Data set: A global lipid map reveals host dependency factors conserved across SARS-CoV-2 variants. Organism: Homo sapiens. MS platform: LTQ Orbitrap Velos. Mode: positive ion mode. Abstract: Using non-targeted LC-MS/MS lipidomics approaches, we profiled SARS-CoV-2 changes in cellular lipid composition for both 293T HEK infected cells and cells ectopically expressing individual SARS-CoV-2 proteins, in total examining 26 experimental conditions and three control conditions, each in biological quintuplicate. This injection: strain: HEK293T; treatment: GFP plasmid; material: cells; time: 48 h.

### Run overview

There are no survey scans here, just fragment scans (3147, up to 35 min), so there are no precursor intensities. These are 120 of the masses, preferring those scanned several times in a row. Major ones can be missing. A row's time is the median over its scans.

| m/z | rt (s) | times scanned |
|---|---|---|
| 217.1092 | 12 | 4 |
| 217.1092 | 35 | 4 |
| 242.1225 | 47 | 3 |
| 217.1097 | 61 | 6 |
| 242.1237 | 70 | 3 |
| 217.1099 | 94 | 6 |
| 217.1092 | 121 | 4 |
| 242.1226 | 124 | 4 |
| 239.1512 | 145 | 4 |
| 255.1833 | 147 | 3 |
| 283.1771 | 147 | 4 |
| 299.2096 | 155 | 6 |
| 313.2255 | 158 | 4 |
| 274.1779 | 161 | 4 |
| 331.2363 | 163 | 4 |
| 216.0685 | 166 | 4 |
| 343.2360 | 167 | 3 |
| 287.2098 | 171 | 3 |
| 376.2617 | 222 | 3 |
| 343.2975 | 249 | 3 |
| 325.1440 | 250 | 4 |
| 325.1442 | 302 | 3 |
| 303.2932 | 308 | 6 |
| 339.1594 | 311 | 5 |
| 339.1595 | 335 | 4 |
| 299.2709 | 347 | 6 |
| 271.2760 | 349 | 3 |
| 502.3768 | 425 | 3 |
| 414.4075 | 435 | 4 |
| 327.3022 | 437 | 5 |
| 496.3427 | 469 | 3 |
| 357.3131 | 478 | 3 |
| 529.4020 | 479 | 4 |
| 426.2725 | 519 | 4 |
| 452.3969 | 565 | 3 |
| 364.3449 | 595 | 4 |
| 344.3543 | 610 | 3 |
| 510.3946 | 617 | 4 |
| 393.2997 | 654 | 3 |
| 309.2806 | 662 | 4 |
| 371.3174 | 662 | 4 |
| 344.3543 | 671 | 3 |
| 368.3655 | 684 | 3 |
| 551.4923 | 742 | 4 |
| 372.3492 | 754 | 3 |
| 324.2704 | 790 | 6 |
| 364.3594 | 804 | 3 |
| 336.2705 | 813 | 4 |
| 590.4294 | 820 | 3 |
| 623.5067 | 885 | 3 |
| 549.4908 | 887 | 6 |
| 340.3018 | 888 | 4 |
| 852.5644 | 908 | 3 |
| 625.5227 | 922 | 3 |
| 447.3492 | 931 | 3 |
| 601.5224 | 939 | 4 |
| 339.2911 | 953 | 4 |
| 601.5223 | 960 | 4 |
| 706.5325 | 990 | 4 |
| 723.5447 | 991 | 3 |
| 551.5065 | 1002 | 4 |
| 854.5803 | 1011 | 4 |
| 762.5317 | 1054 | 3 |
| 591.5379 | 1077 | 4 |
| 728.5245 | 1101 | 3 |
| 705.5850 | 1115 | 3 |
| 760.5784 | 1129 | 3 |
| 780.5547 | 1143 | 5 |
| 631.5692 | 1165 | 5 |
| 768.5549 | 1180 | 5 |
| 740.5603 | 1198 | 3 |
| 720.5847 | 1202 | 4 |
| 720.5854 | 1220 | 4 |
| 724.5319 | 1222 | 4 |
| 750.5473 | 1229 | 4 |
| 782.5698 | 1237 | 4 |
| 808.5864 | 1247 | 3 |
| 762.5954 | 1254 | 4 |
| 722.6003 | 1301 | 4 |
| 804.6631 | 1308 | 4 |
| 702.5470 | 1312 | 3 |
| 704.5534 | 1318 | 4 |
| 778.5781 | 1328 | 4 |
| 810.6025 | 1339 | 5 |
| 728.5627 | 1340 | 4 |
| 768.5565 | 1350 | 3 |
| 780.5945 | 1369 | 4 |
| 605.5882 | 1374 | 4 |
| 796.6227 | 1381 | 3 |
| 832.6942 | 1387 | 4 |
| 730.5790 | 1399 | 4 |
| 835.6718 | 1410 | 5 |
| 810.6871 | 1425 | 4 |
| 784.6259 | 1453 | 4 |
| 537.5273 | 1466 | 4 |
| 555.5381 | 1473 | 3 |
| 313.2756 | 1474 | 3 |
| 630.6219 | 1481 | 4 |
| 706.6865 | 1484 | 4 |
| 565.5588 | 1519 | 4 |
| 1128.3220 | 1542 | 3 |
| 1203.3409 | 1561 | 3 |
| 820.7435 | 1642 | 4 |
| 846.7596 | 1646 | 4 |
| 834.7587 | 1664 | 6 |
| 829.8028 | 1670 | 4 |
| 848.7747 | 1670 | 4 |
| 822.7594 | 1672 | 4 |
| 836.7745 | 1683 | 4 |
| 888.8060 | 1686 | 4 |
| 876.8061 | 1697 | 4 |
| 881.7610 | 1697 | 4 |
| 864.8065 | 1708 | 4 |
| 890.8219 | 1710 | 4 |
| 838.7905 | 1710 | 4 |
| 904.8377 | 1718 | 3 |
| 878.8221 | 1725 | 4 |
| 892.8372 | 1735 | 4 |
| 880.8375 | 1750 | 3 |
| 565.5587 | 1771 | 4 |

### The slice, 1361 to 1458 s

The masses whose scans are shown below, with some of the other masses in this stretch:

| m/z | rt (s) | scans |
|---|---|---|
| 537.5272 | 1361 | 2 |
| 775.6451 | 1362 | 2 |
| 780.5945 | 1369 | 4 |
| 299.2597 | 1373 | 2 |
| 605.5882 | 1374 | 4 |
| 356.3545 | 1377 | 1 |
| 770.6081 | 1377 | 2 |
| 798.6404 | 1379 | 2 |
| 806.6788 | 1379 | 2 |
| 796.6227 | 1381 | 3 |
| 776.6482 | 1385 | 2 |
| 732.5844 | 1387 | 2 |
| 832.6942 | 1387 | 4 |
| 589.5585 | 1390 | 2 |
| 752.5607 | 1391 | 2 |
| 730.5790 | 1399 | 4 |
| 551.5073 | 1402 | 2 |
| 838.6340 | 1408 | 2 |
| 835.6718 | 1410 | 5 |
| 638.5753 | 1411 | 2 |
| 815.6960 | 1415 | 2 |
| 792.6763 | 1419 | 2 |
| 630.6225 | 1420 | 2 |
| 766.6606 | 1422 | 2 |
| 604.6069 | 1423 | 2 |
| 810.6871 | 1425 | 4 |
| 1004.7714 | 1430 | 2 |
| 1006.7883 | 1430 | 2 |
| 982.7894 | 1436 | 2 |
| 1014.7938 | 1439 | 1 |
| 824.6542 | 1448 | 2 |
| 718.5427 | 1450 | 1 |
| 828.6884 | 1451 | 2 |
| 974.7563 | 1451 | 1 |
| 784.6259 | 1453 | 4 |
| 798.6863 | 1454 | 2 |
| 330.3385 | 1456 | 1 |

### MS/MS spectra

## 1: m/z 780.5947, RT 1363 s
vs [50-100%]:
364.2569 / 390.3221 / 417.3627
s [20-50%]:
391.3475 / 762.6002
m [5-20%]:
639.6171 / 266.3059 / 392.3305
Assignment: Ion formula probably C45H83NO7P+.

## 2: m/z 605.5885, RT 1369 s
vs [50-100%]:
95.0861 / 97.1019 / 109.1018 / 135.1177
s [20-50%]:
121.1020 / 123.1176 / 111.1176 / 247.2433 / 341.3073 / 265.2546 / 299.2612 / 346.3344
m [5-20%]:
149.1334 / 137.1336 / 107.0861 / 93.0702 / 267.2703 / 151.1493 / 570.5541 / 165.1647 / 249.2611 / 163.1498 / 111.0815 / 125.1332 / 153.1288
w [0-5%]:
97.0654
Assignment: Reads as inorganic or metal-containing ion. A better scan would help confirm this. Estimated probability 0.78.

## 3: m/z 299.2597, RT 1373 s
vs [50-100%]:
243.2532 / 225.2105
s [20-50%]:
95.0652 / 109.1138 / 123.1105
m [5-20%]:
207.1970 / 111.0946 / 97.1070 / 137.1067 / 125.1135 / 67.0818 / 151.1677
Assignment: Ion formula C18H35O3+; adduct and structure open. A better scan would help confirm this. Much of the strong signal is not assigned to this ion.

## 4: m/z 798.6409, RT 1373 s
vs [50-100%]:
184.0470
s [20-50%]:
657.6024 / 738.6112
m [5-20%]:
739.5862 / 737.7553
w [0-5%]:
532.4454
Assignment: Ion formula probably C46H89NO7P+. A better scan would help confirm this.

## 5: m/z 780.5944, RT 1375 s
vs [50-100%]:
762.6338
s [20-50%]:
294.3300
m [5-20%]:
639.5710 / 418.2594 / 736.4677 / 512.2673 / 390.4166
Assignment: Ion formula probably C45H83NO7P+. Much of the strong signal is not assigned to this ion.

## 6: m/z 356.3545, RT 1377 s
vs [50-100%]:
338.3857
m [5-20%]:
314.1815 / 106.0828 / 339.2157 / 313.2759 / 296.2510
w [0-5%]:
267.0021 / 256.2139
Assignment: Ion formula probably C22H46NO2+. Much of the strong signal is not assigned to this ion.

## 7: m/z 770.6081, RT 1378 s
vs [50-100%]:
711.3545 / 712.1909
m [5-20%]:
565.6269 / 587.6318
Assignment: Ion formula C42H86NNaO7P+; adduct and structure open. A better scan would help confirm this. Much of the strong signal is not assigned to this ion.

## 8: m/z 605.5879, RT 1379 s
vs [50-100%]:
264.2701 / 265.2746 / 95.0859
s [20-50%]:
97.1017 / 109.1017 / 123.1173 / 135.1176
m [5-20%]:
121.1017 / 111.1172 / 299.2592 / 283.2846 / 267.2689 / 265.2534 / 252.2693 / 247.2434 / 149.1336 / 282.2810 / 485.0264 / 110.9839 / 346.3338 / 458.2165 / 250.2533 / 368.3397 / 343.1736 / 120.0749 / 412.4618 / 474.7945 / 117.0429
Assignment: Fragments with one fitting formula: 149.1336 C11H17+, 135.1176 C10H15+, 123.1173 C9H15+, 121.1017 C9H13+, 111.1172 C8H15+, 109.1017 C8H13+, 97.1017 C7H13+, 95.0859 C7H11+.

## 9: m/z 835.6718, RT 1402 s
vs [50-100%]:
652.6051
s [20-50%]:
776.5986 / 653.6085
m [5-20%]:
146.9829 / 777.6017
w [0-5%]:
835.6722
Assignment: Ion C47H93N2NaO6P+, likely [M+Na]+ of C47H93N2O6P; structure open. Estimated probability 0.95. Class: Sphingolipids.
Annotated peaks: 835.6722 = precursor; 776.5986 = C44H84NNaO6P+; 146.9829 = C2H5NaO4P+

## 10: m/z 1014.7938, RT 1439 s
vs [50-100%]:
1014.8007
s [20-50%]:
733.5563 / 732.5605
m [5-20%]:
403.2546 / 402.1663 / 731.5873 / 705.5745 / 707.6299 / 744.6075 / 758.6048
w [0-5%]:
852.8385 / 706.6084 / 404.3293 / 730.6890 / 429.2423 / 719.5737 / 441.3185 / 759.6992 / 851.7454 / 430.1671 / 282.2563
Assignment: Ion formula probably C61H109NO8P+.

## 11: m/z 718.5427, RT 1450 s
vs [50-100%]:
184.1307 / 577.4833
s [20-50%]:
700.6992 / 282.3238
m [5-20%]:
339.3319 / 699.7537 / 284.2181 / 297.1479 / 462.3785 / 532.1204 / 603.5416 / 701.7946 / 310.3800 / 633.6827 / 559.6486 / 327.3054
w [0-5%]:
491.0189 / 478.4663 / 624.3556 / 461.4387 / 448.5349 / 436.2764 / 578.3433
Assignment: Ion formula probably C39H77NO8P+. A better scan would help confirm this.

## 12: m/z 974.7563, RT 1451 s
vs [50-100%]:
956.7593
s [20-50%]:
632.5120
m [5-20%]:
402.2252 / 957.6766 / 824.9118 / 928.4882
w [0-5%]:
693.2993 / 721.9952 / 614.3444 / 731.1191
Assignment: Ion formula probably C54H104NO13+. A better scan would help confirm this.

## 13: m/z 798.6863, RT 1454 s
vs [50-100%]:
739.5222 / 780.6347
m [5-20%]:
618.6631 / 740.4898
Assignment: Ion formula probably C47H92NO8+. A better scan would help confirm this. Much of the strong signal is not assigned to this ion.

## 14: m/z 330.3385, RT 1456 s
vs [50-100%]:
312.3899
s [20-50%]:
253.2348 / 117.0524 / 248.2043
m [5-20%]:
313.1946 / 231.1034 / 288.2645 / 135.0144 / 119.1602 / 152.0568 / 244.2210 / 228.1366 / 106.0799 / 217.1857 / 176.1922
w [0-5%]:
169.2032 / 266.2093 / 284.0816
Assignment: Ion formula probably C20H44NO2+. Much of the strong signal is not assigned to this ion.

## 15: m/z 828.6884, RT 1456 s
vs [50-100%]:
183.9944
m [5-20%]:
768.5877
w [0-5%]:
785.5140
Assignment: Ion formula probably C48H95NO7P+. A better scan would help confirm this.

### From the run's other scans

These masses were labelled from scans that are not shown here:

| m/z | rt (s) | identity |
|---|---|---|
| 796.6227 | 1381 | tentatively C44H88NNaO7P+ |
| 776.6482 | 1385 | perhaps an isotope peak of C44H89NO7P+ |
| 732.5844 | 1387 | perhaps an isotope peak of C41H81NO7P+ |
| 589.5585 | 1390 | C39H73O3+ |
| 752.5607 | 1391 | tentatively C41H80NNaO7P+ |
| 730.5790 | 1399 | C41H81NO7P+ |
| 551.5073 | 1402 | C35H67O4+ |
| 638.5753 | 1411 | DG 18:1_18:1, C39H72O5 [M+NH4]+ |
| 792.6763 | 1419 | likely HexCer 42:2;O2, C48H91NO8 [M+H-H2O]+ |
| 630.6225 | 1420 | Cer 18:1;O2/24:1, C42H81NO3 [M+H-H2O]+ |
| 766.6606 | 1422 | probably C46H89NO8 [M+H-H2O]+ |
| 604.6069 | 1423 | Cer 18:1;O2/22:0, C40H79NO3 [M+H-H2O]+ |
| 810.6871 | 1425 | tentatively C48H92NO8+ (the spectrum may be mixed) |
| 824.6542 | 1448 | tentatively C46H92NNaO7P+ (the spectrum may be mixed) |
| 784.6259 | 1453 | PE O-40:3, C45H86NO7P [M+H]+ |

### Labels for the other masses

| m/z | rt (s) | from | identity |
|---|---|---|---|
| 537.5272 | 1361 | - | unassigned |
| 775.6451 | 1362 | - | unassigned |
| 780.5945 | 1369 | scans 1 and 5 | tentatively C45H83NO7P+ |
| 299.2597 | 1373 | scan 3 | probably C18H35O3+ (the spectrum may be mixed) |
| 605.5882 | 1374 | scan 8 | unassigned |
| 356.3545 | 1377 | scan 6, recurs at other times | tentatively C22H46NO2+ (the spectrum may be mixed) (perhaps background, or a peak's tail) |
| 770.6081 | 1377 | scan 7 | probably C42H86NNaO7P+ (the spectrum may be mixed) |
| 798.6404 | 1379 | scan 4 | tentatively C46H89NO7P+ |
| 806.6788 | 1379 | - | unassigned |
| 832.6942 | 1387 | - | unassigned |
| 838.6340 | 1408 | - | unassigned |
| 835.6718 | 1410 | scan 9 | probably C47H93N2O6P [M+Na]+ |
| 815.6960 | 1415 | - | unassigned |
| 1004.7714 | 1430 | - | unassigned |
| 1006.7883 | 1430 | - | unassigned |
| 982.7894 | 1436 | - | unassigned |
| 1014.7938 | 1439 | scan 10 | tentatively C61H109NO8P+ |
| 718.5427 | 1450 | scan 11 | tentatively C39H77NO8P+ |
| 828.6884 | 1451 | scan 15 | tentatively C48H95NO7P+ |
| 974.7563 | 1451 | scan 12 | tentatively C54H104NO13+ |
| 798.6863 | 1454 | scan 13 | tentatively C47H92NO8+ (the spectrum may be mixed) |
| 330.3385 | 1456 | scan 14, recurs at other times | tentatively C20H44NO2+ (the spectrum may be mixed) (perhaps background, or a peak's tail) |